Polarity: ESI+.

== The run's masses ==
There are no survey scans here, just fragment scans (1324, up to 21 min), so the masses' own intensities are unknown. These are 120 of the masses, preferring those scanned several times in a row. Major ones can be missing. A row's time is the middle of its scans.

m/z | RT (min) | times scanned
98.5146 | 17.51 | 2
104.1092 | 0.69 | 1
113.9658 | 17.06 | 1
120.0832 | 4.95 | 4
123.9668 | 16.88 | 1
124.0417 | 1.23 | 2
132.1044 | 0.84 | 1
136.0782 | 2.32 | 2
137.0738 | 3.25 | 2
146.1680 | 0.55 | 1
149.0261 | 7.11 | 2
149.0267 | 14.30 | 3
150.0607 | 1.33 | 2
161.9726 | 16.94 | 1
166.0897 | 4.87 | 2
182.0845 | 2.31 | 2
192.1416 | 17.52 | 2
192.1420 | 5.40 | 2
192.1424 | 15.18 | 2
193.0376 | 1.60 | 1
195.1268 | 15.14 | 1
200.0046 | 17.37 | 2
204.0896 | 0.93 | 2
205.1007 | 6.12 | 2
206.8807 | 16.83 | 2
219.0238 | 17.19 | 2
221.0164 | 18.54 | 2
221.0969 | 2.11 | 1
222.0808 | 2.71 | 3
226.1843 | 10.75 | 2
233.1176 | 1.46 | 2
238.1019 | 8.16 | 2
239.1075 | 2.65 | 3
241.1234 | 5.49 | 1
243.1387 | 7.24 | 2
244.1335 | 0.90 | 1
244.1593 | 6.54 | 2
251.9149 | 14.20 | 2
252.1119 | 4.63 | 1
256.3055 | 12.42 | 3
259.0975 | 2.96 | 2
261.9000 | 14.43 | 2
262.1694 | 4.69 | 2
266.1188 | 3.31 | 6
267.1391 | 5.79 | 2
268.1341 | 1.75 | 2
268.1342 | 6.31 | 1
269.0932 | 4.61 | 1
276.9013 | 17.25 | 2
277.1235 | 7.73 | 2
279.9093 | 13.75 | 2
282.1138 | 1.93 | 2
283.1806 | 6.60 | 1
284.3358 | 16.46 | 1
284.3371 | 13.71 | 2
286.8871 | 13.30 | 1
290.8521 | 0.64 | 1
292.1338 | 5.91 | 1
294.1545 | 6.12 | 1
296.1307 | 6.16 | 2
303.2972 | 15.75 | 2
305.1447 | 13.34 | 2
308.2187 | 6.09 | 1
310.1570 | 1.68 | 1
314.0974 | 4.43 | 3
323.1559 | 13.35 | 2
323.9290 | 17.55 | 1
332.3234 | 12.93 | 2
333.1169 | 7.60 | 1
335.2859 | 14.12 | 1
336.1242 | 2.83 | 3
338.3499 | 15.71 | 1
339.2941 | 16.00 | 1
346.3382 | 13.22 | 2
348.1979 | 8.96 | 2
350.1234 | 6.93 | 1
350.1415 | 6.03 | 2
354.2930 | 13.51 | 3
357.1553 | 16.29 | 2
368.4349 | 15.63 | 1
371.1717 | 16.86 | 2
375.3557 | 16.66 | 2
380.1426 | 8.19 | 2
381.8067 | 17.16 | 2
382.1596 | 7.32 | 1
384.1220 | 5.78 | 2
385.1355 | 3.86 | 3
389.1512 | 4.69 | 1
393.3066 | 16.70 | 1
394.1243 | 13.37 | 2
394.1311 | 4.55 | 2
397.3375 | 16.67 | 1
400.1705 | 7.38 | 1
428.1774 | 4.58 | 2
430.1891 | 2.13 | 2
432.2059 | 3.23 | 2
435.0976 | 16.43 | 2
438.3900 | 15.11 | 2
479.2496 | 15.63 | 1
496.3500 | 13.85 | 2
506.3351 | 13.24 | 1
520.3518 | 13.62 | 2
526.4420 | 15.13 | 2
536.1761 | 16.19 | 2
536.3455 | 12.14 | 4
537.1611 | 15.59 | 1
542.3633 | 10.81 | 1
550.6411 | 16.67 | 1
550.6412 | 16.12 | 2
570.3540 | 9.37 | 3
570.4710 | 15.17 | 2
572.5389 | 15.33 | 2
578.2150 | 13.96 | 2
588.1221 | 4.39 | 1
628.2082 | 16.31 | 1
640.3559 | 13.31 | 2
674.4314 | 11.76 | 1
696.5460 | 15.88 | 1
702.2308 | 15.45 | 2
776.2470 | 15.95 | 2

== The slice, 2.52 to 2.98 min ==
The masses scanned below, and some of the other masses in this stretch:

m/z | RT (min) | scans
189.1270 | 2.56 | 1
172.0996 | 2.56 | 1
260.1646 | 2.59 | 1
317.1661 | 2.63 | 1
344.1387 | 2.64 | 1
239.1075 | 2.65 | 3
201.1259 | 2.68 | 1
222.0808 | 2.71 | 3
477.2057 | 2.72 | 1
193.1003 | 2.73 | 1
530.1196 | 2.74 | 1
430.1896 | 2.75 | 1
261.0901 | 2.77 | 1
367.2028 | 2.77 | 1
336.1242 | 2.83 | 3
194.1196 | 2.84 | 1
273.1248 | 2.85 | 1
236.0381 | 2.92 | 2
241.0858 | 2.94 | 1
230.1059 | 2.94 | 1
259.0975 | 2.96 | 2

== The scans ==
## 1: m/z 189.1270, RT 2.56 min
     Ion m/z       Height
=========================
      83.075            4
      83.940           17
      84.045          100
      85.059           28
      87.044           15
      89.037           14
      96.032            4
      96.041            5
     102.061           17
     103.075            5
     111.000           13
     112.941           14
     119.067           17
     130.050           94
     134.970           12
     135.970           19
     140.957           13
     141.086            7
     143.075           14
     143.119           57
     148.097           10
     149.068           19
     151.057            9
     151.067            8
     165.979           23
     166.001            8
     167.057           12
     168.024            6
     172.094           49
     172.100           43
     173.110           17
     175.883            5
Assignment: The ion is C8H17N2O3+. This scan alone may not settle the call.

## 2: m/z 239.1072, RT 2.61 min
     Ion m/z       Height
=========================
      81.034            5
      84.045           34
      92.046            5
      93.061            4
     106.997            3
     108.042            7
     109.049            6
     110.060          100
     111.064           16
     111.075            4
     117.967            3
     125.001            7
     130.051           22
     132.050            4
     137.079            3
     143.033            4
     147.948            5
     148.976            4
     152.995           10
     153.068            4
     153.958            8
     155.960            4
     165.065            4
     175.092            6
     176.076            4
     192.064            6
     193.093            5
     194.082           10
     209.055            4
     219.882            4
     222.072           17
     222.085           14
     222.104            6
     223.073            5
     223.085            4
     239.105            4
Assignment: Ion C11H15N2O4+, likely [M+H]+ of C11H14N2O4; structure open. Class: Carboxylic acids and derivatives. This scan alone may not settle the call.
Ranked candidates for C11H14N2O4 [M+H]+: gamma-Glutaminyl-4-hydroxybenzene, NC(CCC(=O)Nc1ccc(O)cc1)C(=O)O 0.34 | 2-amino-5-(2-hydroxyanilino)-5-oxopentanoic acid, NC(CCC(=O)Nc1ccccc1O)C(=O)O 0.06 | something else 0.60
Annotated peaks: 239.105: C11H15N2O4+ (precursor) | 209.055: C9H9N2O4+ (loss of C2H6) | 194.082: C10H12NO3+ (loss of CH3NO) | 192.064: C10H10NO3+ (loss of CH5NO) | 130.051: C5H8NO3+ (loss of C6H7NO) | 110.060: C6H8NO+ (loss of C5H7NO3) | 109.049: C3H9O4+ (loss of C8H6N2) | 84.045: C4H6NO+ (loss of C7H9NO3) | 81.034: C5H5O+ (loss of C6H10N2O3)

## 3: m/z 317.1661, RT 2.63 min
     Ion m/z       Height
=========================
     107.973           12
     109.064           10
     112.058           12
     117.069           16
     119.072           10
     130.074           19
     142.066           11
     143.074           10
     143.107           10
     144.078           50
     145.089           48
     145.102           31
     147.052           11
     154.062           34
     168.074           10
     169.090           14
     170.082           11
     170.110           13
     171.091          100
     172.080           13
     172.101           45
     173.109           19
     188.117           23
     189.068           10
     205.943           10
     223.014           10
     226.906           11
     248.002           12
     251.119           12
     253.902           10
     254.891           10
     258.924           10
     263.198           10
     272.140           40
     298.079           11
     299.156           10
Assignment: Mass differences fit CH3NO to 272.140. Candidate ion formulas, none certain: C14H26N2O4P+, score 0.44. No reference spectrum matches.

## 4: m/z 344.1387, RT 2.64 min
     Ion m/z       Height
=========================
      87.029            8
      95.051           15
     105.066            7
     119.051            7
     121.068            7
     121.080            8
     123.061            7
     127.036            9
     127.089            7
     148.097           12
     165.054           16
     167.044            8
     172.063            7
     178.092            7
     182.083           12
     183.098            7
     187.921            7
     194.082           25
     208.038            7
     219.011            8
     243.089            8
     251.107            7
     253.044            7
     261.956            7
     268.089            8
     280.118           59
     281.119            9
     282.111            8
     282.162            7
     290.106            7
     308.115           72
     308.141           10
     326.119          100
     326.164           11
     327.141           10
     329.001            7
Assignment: Ion formula probably C15H22NO8+.
Annotated peaks: 308.115: C15H18NO6+ (loss of 2 H2O) | 280.118: C14H18NO5+ (loss of CH2O2 + H2O) | 219.011: C7H7O8+ (loss of C8H15N) | 194.082: C10H12NO3+ (loss of C5H10O5) | 182.083: C9H12NO3+ (loss of C6H10O5) | 172.063: C7H10NO4+ (loss of C8H12O4) | 165.054: C9H9O3+ (loss of C6H13NO5) | 148.097: C6H14NO3+ (loss of C9H8O5) | 119.051: C8H7O+ | 95.051: C6H7O+

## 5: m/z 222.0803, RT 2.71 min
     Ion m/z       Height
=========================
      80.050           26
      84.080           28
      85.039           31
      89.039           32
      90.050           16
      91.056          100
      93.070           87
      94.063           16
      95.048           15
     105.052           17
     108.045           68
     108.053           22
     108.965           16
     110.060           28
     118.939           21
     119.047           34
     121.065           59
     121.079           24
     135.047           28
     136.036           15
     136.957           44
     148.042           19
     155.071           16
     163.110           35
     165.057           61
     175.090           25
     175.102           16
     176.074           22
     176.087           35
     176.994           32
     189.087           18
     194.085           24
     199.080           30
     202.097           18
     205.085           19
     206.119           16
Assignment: Appears at about the same time as scan 2, and together they fit one molecule, C11H14N2O4, as [M+H]+ there and [M+H-NH3]+ here. The ion is then C11H12NO4+.

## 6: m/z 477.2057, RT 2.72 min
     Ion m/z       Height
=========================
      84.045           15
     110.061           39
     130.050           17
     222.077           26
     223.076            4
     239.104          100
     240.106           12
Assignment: Elutes with scan 2, and the two masses fit one molecule, C11H14N2O4, as [M+H]+ there and [2M+H]+ here. So this ion is probably C22H29N4O8+.
Annotated peaks: 239.104: C11H15N2O4+ | 222.077: C11H12NO4+ | 130.050: C5H8NO3+ | 110.061: C6H8NO+ | 84.045: C4H6NO+

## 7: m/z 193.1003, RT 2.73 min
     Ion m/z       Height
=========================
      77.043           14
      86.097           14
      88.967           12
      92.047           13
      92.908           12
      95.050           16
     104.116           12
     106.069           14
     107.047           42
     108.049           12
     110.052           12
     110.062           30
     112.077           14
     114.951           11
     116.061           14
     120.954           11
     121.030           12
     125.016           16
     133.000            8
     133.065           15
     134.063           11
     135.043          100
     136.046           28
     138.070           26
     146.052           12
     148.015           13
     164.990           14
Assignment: Small ions: 110.062 C6H8NO+, 86.097 C5H12N+. Candidate ion formulas, none certain: C10H13N2O2+, score 0.17. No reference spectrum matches.

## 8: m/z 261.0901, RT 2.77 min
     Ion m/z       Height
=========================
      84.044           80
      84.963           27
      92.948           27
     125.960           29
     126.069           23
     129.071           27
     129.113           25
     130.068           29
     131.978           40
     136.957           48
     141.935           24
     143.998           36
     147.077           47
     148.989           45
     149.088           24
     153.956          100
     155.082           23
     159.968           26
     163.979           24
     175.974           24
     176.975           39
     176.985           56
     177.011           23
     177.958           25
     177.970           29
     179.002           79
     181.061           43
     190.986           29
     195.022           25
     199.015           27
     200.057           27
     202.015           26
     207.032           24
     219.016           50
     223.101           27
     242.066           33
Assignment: Mass differences fit C3H9N to 202.015. No formula scored well. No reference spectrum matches.

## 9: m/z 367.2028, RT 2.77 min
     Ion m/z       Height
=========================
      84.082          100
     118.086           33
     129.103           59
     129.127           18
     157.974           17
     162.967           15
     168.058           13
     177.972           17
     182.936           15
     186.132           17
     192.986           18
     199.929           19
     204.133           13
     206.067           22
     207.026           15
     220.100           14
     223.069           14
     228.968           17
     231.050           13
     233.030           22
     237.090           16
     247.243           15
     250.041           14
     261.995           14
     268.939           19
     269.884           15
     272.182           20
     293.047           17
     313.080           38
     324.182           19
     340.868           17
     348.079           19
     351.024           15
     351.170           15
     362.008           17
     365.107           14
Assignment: Small ions: 118.086 C5H12NO2+, 84.082 C5H10N+. Possible markers: 84.082 (lysine or pipecolate immonium). No formula scored well. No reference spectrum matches.

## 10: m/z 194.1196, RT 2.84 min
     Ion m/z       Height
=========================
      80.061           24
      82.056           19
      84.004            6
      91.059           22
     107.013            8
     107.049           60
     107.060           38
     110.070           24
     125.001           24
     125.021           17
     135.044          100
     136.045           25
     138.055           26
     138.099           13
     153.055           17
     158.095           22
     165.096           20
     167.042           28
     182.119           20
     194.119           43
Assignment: Ion C11H16NO2+, likely [M+H]+ of C11H15NO2; structure open.
Ranked candidates for C11H15NO2 [M+H]+: CNC(C)Cc1cccc(C(=O)O)c1 (in silico) 0.07 | 1,3-Benzodioxolylbutanamine, CCC(N)Cc1ccc2c(c1)OCO2 0.04 | something else 0.89
Annotated peaks: 194.119: C11H16NO2+ (precursor) | 158.095: C11H12N+ (loss of 2 H2O) | 138.055: C7H8NO2+ (loss of C4H8) | 135.044: C8H7O2+ (loss of C3H9N) | 107.049: C7H7O+ (loss of C4H9NO)

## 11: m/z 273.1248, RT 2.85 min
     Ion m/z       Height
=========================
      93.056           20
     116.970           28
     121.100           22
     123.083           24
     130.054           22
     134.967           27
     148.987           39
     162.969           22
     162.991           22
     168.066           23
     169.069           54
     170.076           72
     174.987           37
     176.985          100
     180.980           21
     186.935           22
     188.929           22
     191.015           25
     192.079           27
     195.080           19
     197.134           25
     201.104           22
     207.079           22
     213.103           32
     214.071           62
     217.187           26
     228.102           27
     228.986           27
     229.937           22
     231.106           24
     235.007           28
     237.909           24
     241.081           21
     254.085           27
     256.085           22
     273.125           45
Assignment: Mass differences fit CH3NO to 228.102, C2H4O2 to 213.103. No formula scored well. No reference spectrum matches.

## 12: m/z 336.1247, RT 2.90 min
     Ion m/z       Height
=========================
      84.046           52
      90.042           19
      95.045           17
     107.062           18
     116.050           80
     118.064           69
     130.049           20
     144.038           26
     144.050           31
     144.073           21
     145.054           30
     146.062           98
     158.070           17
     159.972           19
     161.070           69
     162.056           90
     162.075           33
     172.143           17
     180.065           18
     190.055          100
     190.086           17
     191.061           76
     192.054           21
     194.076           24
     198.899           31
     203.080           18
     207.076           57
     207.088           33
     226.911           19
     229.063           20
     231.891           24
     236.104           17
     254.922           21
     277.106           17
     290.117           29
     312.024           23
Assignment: Mass differences fit CH2O2 to 290.117. Small ions: 84.046 C4H6NO+. Possible markers: 84.046 (glutamate or glutamine fragment). No formula scored well. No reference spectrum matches.

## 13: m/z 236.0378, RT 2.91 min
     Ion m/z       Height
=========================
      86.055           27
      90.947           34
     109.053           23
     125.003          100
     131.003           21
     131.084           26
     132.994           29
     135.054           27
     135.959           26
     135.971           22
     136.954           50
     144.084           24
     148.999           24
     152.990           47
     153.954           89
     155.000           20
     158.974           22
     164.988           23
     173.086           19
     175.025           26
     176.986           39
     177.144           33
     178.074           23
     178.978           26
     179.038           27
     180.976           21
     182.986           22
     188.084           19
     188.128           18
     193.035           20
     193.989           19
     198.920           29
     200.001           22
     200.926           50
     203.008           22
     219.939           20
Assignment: Mass differences fit C3H6 to 193.989. No formula scored well. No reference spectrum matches.

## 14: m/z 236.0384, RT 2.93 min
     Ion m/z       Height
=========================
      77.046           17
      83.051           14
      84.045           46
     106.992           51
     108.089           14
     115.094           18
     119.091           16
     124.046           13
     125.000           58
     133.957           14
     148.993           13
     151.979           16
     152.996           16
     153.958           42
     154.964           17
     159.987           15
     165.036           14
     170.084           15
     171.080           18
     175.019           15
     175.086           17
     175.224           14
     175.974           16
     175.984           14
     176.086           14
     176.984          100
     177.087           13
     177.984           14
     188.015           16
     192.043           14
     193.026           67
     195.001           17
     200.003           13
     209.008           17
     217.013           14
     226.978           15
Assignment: Mass differences fit C5H7NO3 to 106.992. Small ions: 84.045 C4H6NO+, 83.051 C5H7O+. Possible markers: 84.045 (glutamate or glutamine fragment). No formula scored well. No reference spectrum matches.

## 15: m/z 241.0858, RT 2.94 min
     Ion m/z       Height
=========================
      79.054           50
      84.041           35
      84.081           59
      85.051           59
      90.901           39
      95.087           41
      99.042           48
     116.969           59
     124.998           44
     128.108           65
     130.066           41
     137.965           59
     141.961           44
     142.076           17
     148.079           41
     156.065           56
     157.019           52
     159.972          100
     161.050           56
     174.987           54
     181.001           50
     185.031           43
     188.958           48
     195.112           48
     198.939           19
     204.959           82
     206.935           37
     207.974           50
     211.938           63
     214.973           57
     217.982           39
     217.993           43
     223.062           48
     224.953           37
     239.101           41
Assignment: Small ions: 95.087 C7H11+, 84.081 C5H10N+. Possible markers: 84.081 (lysine or pipecolate immonium). No formula scored well. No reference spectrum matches.

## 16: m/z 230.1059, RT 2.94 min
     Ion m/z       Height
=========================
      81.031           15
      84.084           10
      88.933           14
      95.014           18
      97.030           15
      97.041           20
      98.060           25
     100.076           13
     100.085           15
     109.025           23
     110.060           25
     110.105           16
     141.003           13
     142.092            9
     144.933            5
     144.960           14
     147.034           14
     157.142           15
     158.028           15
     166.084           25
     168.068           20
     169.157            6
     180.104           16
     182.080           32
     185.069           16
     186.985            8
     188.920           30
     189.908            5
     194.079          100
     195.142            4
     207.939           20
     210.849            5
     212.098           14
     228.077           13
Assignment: Mass differences fit C5H8O4 to 98.060. Small ions: 97.041 C4H5N2O+, 97.030 C5H5O2+. No formula scored well. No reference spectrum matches.

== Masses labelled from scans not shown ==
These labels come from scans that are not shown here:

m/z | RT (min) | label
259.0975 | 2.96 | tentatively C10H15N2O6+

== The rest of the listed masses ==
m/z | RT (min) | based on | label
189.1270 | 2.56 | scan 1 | probably C8H17N2O3+
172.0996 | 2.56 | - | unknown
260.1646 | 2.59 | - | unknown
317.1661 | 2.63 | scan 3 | unknown
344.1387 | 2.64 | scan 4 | tentatively C15H22NO8+
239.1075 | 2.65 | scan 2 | probably C11H14N2O4 [M+H]+
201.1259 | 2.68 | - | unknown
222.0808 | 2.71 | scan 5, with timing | probably [M+H-NH3]+ of the molecule that gives 239.1075 (C11H14N2O4)
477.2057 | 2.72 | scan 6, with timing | probably [2M+H]+ of the molecule that gives 239.1075 (C11H14N2O4)
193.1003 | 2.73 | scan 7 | unknown
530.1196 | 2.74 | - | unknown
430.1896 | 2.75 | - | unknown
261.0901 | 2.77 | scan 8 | unknown
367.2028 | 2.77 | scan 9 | unknown
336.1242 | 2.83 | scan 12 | unknown
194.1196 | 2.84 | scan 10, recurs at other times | probably C11H15NO2 [M+H]+ (perhaps background, or a peak's tail)
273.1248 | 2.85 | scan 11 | unknown
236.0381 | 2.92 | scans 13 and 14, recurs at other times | unknown (perhaps background, or a peak's tail)
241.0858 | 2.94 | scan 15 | unknown
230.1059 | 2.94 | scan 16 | unknown

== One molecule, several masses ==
- At 2.65 min, 3 masses probably come from one molecule, C11H14N2O4: 239.1075 [M+H]+, 477.2057 [2M+H]+ and 222.0808 [M+H-NH3]+.